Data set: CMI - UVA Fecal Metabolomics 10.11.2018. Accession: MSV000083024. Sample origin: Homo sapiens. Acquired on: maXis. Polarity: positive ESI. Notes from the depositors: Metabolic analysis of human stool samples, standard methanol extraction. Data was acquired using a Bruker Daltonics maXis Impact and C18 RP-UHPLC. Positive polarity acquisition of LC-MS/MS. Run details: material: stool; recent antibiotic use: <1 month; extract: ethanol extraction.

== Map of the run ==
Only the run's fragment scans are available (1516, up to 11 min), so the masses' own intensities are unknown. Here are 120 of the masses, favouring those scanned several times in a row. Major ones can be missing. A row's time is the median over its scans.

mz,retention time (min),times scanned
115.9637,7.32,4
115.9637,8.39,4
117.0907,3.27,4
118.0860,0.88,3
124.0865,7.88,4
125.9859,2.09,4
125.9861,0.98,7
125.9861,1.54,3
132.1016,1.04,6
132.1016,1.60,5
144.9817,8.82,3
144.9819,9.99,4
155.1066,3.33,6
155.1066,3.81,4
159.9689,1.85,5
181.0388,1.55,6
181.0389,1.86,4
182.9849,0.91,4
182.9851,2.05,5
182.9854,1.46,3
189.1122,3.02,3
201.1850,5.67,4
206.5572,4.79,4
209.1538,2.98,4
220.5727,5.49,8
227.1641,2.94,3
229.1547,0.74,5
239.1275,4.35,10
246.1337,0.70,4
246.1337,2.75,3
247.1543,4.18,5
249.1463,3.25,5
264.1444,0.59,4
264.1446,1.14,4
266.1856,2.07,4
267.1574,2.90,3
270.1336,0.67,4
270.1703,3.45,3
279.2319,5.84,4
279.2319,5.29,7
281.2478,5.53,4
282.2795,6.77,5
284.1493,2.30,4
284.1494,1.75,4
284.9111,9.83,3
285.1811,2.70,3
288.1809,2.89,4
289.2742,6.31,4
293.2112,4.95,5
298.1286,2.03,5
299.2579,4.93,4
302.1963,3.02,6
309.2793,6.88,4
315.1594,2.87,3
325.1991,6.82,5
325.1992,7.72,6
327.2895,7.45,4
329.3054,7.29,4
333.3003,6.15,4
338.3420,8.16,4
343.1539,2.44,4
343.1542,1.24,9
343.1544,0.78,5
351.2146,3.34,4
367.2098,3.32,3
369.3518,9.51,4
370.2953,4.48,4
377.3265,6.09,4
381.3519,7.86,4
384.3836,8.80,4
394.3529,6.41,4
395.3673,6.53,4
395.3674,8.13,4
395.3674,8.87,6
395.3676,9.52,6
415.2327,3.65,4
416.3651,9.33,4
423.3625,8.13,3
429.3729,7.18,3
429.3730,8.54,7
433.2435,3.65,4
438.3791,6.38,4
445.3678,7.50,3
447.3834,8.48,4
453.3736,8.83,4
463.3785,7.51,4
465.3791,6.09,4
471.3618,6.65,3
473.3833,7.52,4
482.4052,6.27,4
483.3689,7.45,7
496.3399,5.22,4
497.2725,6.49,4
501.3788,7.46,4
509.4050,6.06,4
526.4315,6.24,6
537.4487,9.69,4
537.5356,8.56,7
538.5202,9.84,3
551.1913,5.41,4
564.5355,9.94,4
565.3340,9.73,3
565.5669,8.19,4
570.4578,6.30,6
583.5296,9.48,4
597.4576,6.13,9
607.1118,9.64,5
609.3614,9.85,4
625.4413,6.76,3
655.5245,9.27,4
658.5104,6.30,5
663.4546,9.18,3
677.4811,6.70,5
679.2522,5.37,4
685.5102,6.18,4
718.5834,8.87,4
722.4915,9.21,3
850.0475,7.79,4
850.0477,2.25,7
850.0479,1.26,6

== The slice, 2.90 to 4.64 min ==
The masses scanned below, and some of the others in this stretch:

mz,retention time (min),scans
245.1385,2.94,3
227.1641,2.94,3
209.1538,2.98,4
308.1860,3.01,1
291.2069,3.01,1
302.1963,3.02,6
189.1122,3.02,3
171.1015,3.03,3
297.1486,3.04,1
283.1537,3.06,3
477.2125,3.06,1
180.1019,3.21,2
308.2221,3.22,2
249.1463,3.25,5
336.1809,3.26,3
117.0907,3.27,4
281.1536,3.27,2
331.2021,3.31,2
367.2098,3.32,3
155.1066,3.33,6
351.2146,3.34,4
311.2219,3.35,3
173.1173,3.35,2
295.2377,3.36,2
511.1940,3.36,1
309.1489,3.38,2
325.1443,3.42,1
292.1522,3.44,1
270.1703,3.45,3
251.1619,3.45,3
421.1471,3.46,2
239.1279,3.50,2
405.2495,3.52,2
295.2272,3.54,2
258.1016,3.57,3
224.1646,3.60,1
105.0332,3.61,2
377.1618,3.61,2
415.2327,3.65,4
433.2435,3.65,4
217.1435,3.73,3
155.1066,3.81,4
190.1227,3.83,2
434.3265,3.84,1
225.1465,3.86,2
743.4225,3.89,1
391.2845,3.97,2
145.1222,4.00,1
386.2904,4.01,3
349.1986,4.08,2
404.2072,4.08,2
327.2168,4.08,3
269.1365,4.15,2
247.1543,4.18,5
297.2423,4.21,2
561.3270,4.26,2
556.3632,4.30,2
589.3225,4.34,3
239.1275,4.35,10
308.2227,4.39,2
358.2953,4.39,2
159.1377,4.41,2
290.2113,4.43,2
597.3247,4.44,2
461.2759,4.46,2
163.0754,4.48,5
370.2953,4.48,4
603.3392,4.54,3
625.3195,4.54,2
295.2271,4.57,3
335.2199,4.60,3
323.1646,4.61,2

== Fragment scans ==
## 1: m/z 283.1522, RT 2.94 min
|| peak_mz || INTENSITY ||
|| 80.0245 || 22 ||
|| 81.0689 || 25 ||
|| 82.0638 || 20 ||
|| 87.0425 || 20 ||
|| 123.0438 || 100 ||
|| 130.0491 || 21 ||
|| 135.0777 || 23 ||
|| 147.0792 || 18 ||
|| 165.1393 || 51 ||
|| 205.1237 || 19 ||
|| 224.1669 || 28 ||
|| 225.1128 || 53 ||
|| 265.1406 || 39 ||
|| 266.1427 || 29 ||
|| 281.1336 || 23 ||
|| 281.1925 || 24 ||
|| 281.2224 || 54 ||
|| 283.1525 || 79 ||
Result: Neutral losses: H2O to 265.1406. Low-mass fragments fit 123.0438 C7H7O2+.

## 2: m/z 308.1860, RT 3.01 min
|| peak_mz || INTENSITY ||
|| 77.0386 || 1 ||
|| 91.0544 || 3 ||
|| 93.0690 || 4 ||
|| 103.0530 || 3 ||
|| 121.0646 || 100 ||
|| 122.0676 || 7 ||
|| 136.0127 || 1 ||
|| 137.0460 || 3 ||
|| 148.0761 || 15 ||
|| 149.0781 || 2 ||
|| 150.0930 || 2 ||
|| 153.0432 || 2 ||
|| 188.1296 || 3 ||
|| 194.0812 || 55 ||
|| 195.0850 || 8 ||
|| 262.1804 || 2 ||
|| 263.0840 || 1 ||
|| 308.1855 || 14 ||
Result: C17H26NO4+; most likely C17H25NO4 as [M+H]+. No structure assigned. Estimated probability 0.99. Likely class: Carboxylic acids and derivatives.
Peak assignments: 308.1855 = C17H26NO4+ (precursor); 194.0812 = C10H12NO3+ (C7H14O lost); 148.0761 = C9H10NO+ (C8H16O3 lost); 121.0646 = C8H9O+ (C9H17NO3 lost)
Possible structures for C17H25NO4 [M+H]+ (probability): CCCCCC(=O)CC(NCCc1ccc(O)cc1)C(=O)O (in silico): 0.17; not listed: 0.83

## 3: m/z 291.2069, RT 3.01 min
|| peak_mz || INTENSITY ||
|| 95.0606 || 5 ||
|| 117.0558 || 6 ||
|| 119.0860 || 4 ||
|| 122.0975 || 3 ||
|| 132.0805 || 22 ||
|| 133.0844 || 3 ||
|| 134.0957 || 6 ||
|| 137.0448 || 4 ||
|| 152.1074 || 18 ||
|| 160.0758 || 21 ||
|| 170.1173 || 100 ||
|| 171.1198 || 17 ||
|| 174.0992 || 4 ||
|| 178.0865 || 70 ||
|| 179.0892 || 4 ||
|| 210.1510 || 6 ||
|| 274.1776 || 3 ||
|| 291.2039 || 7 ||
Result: Tentative composition C17H27N2O2+. Estimated probability 0.81.
Peak assignments: 291.2039 = C17H27N2O2+ (precursor); 178.0865 = C10H12NO2+ (C7H15N lost); 170.1173 = C9H16NO2+ (C8H11N lost); 160.0758 = C10H10NO+ (C7H17NO lost); 152.1074 = C9H14NO+ (C8H13NO lost); 134.0957 = C9H12N+ (C8H15NO2 lost); 132.0805 = C9H10N+ (C8H17NO2 lost); 95.0606 = C5H7N2+ (C12H20O2 lost)

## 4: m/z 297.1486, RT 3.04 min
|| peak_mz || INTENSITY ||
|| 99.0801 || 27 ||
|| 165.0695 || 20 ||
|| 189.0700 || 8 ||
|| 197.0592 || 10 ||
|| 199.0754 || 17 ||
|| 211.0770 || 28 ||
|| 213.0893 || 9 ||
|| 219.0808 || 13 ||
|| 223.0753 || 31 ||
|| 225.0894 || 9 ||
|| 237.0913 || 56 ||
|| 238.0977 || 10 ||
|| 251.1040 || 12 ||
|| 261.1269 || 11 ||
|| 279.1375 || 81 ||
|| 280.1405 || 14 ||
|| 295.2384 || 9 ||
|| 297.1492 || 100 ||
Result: Ion formula C19H21O3+; adduct and structure open. Estimated probability 1.00.
Peak assignments: 297.1492 = C19H21O3+ (precursor); 279.1375 = C19H19O2+ (H2O lost); 261.1269 = C19H17O+ (2 H2O lost); 238.0977 = C16H14O2+•; 237.0913 = C16H13O2+ (C3H8O lost); 223.0753 = C15H11O2+ (C4H10O lost); 219.0808 = C16H11O+; 199.0754 = C13H11O2+ (C6H10O lost); 197.0592 = C13H9O2+ (C6H12O lost); 165.0695 = C13H9+ (C6H12O3 lost); 99.0801 = C6H11O+ (C13H10O2 lost)

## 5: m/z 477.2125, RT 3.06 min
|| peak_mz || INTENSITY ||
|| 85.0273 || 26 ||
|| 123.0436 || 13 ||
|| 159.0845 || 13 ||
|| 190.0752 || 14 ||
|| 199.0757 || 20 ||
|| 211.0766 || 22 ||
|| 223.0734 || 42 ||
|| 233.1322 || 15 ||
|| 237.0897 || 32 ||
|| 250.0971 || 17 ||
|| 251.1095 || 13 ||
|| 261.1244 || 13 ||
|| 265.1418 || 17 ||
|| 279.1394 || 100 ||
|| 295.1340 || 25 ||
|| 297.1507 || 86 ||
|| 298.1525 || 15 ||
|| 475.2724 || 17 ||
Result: Ion formula C25H33O9+; adduct and structure open. A better scan would help confirm this.

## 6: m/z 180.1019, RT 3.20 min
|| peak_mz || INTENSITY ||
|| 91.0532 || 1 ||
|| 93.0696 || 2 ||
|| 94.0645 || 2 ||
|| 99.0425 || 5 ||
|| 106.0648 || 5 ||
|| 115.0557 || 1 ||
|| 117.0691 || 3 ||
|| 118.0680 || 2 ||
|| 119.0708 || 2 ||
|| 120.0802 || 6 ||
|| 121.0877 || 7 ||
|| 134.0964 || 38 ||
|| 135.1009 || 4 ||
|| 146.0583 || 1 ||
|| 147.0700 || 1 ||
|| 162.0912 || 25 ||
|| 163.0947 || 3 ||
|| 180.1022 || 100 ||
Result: Ion formula C10H14NO2+; adduct and structure open. Estimated probability 1.00.
Peak assignments: 180.1022 = C10H14NO2+ (precursor); 162.0912 = C10H12NO+ (H2O lost); 134.0964 = C9H12N+ (CH2O2 lost); 121.0877 = C8H11N+•; 120.0802 = C8H10N+ (C2H4O2 lost); 117.0691 = C9H9+ (CH5NO2 lost); 106.0648 = C7H8N+ (C3H6O2 lost); 94.0645 = C6H8N+ (C4H6O2 lost); 93.0696 = C7H9+ (C3H5NO2 lost)

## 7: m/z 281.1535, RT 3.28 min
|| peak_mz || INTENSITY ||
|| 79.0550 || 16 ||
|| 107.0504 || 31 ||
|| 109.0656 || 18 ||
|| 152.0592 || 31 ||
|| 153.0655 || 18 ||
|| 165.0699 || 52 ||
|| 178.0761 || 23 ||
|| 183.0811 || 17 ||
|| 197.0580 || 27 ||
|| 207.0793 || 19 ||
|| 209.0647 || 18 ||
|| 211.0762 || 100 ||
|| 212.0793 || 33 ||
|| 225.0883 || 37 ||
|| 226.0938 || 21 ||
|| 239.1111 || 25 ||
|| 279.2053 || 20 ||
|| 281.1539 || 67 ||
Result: Ion formula C19H21O2+; adduct and structure open.

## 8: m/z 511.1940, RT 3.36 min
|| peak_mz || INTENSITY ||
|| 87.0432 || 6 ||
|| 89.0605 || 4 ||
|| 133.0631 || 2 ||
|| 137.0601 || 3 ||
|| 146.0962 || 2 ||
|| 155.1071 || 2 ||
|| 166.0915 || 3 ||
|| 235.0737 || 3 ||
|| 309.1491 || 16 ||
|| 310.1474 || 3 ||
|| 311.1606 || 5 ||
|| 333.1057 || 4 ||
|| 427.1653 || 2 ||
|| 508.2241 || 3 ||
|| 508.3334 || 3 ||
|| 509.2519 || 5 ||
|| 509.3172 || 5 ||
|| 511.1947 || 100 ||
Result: Tentative composition C26H32NaO9+. Estimated probability 0.83.
Peak assignments: 511.1947 = C26H32NaO9+ (precursor); 311.1606 = C18H24NaO3+; 309.1491 = C20H21O3+; 155.1071 = C9H15O2+; 137.0601 = C8H9O2+; 133.0631 = C7H10NaO+; 89.0605 = C4H9O2+; 87.0432 = C4H7O2+

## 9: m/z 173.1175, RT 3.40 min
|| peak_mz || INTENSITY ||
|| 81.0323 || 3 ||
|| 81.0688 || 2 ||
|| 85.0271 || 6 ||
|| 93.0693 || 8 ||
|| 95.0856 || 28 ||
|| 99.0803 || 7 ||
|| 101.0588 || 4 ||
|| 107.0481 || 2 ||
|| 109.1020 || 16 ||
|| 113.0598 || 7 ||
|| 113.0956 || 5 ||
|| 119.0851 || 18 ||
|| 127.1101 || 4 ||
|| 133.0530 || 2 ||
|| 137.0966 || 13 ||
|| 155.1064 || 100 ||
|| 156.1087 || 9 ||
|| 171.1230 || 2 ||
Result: C9H17O3+; most likely C9H16O3 as [M+H]+. No structure assigned. Estimated probability 0.95.
Peak assignments: 155.1064 = C9H15O2+ (H2O lost); 137.0966 = C9H13O+ (2 H2O lost); 119.0851 = C9H11+ (3 H2O lost); 113.0956 = C7H13O+ (C2H4O2 lost); 113.0598 = C6H9O2+ (C3H8O lost); 99.0803 = C6H11O+ (C3H6O2 lost); 95.0856 = C7H11+ (C2H6O3 lost); 93.0693 = C7H9+
Possible structures for C9H16O3 [M+H]+ (probability): 4-oxononanoic acid, CCCCCC(=O)CCC(=O)O: 0.20; 6-(2-hydroxybutyl)oxan-2-one, CCC(O)CC1CCCC(=O)O1: 0.06; not listed: 0.74

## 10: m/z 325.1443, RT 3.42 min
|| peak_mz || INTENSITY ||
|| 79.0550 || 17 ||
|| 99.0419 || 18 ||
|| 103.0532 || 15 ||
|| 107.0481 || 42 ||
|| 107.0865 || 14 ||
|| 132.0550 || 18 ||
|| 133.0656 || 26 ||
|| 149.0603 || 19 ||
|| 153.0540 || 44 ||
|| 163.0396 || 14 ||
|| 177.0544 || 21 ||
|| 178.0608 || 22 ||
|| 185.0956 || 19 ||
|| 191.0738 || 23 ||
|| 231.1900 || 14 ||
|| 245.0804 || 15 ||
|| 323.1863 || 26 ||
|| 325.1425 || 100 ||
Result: Low-mass fragments fit 132.0550 C7H6N3+.

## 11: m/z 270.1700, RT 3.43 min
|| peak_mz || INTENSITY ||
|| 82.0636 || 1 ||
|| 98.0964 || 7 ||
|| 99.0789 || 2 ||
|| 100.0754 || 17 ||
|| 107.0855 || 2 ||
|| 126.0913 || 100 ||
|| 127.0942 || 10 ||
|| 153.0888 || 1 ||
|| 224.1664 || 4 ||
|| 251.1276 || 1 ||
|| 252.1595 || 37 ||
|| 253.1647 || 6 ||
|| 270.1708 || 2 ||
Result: C14H24NO4+; most likely C14H23NO4 as [M+H]+. No structure assigned. Estimated probability 0.95.
Peak assignments: 270.1708 = C14H24NO4+ (precursor); 252.1595 = C14H22NO3+ (H2O lost); 126.0913 = C7H12NO+ (C7H12O3 lost); 100.0754 = C5H10NO+ (C9H14O3 lost); 98.0964 = C6H12N+ (C8H12O4 lost)

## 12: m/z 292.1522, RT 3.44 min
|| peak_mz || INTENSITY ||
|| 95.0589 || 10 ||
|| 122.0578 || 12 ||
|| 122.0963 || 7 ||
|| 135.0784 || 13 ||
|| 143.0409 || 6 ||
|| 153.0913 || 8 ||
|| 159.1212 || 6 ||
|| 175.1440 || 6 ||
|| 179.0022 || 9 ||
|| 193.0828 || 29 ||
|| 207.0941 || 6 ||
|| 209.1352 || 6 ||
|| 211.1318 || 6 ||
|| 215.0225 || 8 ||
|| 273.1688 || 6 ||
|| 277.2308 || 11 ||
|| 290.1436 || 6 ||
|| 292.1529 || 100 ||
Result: Elutes with scan 11, and the two masses fit one molecule, C14H23NO4, as [M+H]+ there and [M+Na]+ here. That would make the ion C14H23NNaO4+.

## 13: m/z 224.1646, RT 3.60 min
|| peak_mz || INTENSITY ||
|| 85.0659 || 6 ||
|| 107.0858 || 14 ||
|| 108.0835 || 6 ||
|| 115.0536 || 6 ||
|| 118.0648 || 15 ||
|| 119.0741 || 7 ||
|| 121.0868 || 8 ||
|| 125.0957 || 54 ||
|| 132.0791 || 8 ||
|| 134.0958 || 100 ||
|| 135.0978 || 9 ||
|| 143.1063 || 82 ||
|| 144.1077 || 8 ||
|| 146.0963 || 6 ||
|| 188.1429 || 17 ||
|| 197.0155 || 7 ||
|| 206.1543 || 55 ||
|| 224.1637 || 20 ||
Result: C13H22NO2+; most likely C13H21NO2 as [M+H]+. No structure assigned. Estimated probability 0.94.
Peak assignments: 224.1637 = C13H22NO2+ (precursor); 206.1543 = C13H20NO+ (H2O lost); 188.1429 = C13H18N+ (2 H2O lost); 146.0963 = C10H12N+; 143.1063 = C8H15O2+ (C5H7N lost); 134.0958 = C9H12N+ (C4H10O2 lost); 125.0957 = C8H13O+ (C5H9NO lost); 118.0648 = C8H8N+; 115.0536 = C9H7+; 107.0858 = C8H11+ (C5H11NO2 lost)

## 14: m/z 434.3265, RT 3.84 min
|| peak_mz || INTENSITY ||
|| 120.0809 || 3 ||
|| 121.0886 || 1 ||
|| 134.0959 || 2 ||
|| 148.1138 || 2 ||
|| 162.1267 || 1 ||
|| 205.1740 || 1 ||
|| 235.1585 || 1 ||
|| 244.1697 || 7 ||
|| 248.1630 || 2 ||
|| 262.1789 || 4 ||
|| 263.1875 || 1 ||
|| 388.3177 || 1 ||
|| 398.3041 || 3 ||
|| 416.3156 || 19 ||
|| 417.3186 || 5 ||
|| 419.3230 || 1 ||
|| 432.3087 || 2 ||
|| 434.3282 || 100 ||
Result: Ion formula C26H44NO4+; adduct and structure open. Estimated probability 0.99.
Peak assignments: 434.3282 = C26H44NO4+ (precursor); 416.3156 = C26H42NO3+ (H2O lost); 398.3041 = C26H40NO2+ (2 H2O lost); 262.1789 = C16H24NO2+ (C10H20O2 lost); 248.1630 = C15H22NO2+ (C11H22O2 lost); 244.1697 = C16H22NO+ (C10H22O3 lost); 162.1267 = C11H16N+; 134.0959 = C9H12N+; 120.0809 = C8H10N+

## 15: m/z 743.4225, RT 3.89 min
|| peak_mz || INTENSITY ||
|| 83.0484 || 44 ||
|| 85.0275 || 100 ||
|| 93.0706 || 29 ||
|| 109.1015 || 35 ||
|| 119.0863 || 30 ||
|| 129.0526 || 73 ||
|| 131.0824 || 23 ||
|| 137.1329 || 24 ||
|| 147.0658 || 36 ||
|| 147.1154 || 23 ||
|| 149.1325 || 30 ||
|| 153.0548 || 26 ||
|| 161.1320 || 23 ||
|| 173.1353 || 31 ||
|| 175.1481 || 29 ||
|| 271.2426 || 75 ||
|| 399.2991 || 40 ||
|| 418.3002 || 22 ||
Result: C38H63O14+; most likely C38H62O14 as [M+H]+. No structure assigned. A better scan would help confirm this. Estimated probability 0.71.
Peak assignments: 271.2426 = C20H31+; 175.1481 = C13H19+; 161.1320 = C12H17+; 153.0548 = C8H9O3+; 149.1325 = C11H17+; 147.0658 = C6H11O4+; 137.1329 = C10H17+; 119.0863 = C9H11+; 109.1015 = C8H13+; 93.0706 = C7H9+; 85.0275 = C4H5O2+; 83.0484 = C5H7O+

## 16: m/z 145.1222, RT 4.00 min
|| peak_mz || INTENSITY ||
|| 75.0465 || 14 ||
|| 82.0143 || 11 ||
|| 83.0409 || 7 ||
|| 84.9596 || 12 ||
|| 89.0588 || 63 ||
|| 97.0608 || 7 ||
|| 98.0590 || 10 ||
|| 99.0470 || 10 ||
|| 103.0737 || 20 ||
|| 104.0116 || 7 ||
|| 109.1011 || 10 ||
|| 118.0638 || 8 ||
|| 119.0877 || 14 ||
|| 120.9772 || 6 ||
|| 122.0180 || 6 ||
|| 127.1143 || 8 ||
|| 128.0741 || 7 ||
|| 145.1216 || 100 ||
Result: C8H17O2+; most likely C8H16O2 as [M+H]+. No structure assigned.

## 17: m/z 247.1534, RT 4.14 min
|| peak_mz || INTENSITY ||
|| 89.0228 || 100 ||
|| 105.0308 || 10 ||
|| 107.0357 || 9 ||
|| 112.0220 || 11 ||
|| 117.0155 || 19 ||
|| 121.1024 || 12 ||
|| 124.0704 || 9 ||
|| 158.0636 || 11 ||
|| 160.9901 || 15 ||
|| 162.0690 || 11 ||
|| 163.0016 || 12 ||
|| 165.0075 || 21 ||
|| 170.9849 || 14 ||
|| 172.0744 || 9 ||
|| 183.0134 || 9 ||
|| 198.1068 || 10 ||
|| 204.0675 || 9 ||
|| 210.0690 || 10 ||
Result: Tentative composition C12H23O5+. A better scan would help confirm this.

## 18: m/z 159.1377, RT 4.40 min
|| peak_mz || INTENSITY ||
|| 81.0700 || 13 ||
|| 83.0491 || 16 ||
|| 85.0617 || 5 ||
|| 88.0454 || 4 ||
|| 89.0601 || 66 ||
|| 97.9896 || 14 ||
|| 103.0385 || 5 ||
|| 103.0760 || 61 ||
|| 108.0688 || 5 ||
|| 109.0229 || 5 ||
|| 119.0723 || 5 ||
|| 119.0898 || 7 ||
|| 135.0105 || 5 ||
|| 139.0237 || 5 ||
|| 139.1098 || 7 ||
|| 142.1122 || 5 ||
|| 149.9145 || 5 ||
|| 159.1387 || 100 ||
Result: C9H19O2+; most likely C9H18O2 as [M+H]+. No structure assigned. Estimated probability 0.97.
Peak assignments: 159.1387 = C9H19O2+ (precursor); 103.0760 = C5H11O2+ (C4H8 lost); 83.0491 = C5H7O+; 81.0700 = C6H9+
Possible structures for C9H18O2 [M+H]+ (probability): Perlargonic acid, CCCCCCCCC(=O)O: 0.35; Methyl n-octanoate, CCCCCCCC(=O)OC: 0.23; 7-methyloctanoic acid, CC(C)CCCCCC(=O)O: 0.06; not listed: 0.36

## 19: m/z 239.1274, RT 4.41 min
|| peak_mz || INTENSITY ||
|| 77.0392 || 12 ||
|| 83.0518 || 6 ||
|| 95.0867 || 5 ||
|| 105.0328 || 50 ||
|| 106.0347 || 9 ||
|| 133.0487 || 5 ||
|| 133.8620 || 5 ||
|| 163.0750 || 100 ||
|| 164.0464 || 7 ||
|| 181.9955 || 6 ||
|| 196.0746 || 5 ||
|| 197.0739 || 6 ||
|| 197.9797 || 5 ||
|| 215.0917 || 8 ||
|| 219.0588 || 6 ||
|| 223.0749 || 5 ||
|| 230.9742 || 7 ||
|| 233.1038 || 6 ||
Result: C13H19O4+; most likely C13H18O4 as [M+H]+. No structure assigned. Estimated probability 0.74.
Peak assignments: 163.0750 = C10H11O2+ (C3H8O2 lost); 133.0487 = C5H9O4+ (C8H10 lost); 105.0328 = C7H5O+ (C6H14O3 lost); 77.0392 = C6H5+ (C7H14O4 lost)

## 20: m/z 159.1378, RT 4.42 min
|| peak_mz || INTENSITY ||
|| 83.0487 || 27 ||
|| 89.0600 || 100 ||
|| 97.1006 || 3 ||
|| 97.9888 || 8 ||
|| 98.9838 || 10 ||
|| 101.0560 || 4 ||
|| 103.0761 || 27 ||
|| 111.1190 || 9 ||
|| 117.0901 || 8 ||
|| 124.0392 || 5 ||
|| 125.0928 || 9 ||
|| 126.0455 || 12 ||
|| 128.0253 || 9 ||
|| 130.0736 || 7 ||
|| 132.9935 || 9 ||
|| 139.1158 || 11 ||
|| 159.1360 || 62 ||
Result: Neutral losses: C4H8 to 103.0761. Low-mass fragments fit 89.0600 C4H9O2+. Commonly read as 89.0600 (polyethylene glycol unit), though other structures fit. Candidate ion formulas, none certain: C9H19O2+ 0.36. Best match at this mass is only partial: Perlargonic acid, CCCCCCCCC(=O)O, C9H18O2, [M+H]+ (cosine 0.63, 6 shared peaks).

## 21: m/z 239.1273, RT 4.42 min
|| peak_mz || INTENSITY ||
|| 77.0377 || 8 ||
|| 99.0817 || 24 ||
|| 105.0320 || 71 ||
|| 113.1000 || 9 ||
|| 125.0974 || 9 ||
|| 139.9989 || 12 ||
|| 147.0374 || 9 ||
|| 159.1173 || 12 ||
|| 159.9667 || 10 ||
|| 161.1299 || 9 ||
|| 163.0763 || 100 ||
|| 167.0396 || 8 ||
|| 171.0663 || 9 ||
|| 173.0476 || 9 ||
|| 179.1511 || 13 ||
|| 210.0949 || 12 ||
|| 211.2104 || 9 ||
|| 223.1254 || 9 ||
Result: Ion formula C13H19O4+; adduct and structure open. A better scan would help confirm this.

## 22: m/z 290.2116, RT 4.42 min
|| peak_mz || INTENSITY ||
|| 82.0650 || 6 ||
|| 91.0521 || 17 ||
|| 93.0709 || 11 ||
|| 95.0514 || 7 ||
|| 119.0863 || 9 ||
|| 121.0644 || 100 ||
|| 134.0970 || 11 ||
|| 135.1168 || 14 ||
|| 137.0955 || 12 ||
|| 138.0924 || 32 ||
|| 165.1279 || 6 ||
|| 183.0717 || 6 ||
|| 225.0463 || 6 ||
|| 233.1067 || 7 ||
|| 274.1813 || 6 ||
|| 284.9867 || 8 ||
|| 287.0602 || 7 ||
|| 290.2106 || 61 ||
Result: C18H28NO2+; most likely C18H27NO2 as [M+H]+. No structure assigned. Estimated probability 0.86.
Peak assignments: 290.2106 = C18H28NO2+ (precursor); 165.1279 = C11H17O+ (C7H11NO lost); 137.0955 = C9H13O+ (C9H15NO lost); 135.1168 = C10H15+ (C8H13NO2 lost); 134.0970 = C9H12N+ (C9H16O2 lost); 121.0644 = C8H9O+ (C10H19NO lost); 119.0863 = C9H11+ (C9H17NO2 lost); 82.0650 = C5H8N+

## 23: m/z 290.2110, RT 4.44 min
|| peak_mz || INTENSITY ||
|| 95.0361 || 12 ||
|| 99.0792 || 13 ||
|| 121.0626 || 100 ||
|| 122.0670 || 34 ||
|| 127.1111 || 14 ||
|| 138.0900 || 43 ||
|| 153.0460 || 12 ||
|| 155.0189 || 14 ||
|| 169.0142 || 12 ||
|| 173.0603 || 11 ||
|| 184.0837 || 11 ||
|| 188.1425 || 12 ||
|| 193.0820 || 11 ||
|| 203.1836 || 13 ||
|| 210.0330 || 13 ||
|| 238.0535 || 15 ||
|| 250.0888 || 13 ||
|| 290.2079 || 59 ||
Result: Unknown.

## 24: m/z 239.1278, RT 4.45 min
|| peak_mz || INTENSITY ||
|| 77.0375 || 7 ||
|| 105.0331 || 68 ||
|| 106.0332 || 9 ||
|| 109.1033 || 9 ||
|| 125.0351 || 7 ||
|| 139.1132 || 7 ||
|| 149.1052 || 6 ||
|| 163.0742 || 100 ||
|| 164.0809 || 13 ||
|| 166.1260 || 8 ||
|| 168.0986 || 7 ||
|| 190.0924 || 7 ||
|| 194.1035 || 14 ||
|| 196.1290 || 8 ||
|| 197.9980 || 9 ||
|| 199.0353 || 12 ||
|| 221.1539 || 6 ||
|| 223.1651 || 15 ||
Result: C13H19O4+; most likely C13H18O4 as [M+H]+. No structure assigned. Estimated probability 0.83.
Peak assignments: 163.0742 = C10H11O2+ (C3H8O2 lost); 105.0331 = C7H5O+ (C6H14O3 lost); 77.0375 = C6H5+ (C7H14O4 lost)
Possible structures for C13H18O4 [M+H]+ (probability): 1-(2-hydroxypropoxy)propan-2-yl benzoate, CC(O)COCC(C)OC(=O)c1ccccc1: 0.14; not listed: 0.86

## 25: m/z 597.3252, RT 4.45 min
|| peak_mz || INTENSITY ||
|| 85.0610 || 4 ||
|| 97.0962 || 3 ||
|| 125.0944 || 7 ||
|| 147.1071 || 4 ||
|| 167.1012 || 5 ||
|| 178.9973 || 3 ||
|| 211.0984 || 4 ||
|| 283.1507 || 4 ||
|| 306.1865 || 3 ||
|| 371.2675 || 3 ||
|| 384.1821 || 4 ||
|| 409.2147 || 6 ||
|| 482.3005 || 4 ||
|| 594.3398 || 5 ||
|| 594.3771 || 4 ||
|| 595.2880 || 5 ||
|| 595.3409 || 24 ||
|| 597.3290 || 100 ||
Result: Unknown.

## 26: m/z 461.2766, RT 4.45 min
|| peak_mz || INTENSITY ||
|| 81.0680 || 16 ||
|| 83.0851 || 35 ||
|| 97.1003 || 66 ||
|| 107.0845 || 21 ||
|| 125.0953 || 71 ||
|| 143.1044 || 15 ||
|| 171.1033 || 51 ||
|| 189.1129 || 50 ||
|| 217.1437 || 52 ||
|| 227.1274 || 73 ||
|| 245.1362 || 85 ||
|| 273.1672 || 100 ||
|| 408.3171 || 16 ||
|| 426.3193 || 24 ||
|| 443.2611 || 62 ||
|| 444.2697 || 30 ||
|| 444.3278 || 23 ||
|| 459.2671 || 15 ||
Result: Tentative composition C23H41O9+. A better scan would help confirm this.

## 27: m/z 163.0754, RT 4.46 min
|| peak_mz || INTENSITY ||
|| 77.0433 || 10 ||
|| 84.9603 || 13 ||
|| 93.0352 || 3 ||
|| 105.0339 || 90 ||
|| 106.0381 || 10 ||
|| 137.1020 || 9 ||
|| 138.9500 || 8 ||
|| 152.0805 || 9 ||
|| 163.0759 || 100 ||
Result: Tentative composition C10H11O2+. May be an in-source fragment. Estimated probability 0.86.
Peak assignments: 163.0759 = C10H11O2+ (precursor); 105.0339 = C7H5O+ (C3H6O lost)

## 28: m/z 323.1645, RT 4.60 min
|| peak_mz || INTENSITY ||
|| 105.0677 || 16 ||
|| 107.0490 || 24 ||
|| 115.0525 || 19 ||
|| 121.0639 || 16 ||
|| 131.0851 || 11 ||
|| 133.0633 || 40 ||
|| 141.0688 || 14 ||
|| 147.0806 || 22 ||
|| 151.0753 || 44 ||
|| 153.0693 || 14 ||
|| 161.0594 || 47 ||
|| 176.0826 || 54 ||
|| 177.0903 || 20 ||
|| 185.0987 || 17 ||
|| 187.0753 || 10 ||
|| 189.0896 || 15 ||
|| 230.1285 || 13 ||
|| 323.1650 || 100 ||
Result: Ion formula C21H23O3+; adduct and structure open. Estimated probability 0.94.
Peak assignments: 323.1650 = C21H23O3+ (precursor); 187.0753 = C12H11O2+ (C9H12O lost); 177.0903 = C11H13O2+ (C10H10O lost); 176.0826 = C11H12O2+•; 161.0594 = C10H9O2+ (C11H14O lost); 153.0693 = C12H9+ (C9H14O3 lost); 151.0753 = C9H11O2+ (C12H12O lost); 147.0806 = C10H11O+ (C11H12O2 lost); 141.0688 = C11H9+ (C10H14O3 lost); 131.0851 = C10H11+ (C11H12O3 lost); 121.0639 = C8H9O+; 107.0490 = C7H7O+

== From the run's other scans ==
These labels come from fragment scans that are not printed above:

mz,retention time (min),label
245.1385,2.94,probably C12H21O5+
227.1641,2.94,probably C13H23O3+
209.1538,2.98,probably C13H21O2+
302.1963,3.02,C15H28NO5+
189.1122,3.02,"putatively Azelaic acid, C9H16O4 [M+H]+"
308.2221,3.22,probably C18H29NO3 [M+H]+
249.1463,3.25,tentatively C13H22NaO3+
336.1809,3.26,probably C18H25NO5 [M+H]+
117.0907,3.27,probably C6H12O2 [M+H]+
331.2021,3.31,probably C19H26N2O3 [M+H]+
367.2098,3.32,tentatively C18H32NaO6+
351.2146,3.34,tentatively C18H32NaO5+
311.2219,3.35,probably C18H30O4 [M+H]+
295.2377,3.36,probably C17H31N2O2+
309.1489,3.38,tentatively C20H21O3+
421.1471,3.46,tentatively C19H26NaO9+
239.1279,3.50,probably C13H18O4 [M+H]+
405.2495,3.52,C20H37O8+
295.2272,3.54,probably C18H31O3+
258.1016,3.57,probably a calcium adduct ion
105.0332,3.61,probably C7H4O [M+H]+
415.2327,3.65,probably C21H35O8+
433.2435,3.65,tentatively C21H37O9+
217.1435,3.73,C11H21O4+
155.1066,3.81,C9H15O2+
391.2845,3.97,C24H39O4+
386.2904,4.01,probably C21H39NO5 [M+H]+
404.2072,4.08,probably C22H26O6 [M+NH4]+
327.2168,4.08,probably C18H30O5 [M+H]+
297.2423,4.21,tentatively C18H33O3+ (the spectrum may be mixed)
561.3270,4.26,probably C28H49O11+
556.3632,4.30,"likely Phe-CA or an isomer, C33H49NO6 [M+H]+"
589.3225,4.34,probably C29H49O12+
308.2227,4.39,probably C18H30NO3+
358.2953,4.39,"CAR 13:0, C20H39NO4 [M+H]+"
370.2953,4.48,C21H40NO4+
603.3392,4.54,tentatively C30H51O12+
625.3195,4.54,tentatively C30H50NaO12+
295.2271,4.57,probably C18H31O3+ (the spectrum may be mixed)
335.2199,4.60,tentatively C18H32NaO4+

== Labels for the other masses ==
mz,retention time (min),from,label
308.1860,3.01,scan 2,probably C17H25NO4 [M+H]+
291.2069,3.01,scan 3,tentatively C17H27N2O2+
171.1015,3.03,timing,probably [M+H-H2O]+ of the molecule that gives 189.1122 (putatively Azelaic acid)
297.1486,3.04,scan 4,C19H21O3+
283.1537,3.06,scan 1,unknown
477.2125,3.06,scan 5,probably C25H33O9+
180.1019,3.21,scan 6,C10H14NO2+
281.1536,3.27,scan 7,probably C19H21O2+
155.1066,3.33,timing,probably [M+H-H2O]+ of the molecule that gives 173.1173 (C9H16O3)
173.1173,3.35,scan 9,probably C9H16O3 [M+H]+
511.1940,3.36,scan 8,tentatively C26H32NaO9+
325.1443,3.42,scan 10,unknown
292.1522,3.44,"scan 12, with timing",probably [M+Na]+ of the molecule that gives 270.1703 (C14H23NO4)
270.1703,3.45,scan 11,probably C14H23NO4 [M+H]+
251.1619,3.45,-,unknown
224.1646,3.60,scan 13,probably C13H21NO2 [M+H]+
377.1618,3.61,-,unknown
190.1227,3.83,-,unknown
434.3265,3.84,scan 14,C26H44NO4+
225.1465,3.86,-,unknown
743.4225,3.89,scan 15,probably C38H62O14 [M+H]+
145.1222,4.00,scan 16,probably C8H16O2 [M+H]+
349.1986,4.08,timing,probably [M+Na]+ of the molecule that gives 327.2168 (C18H30O5)
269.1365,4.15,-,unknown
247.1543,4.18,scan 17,tentatively C12H23O5+
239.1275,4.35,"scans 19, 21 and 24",probably C13H18O4 [M+H]+
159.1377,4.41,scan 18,probably C9H18O2 [M+H]+
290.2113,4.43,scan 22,probably C18H27NO2 [M+H]+
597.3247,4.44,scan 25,unknown
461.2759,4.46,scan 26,tentatively C23H41O9+
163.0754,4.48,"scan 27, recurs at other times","tentatively C10H11O2+ (perhaps background, or a peak's tail)"
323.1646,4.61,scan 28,C21H23O3+

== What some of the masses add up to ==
- At 3.02 min, 2 masses probably come from one molecule, putatively Azelaic acid (C9H16O4): 189.1122 [M+H]+ and 171.1015 [M+H-H2O]+.
- At 3.35 min, 2 masses probably come from one molecule, C9H16O3: 173.1173 [M+H]+ and 155.1066 [M+H-H2O]+.
- At 3.45 min, 2 masses probably come from one molecule, C14H23NO4: 270.1703 [M+H]+ and 292.1522 [M+Na]+.
- At 4.08 min, 2 masses probably come from one molecule, C18H30O5: 327.2168 [M+H]+ and 349.1986 [M+Na]+.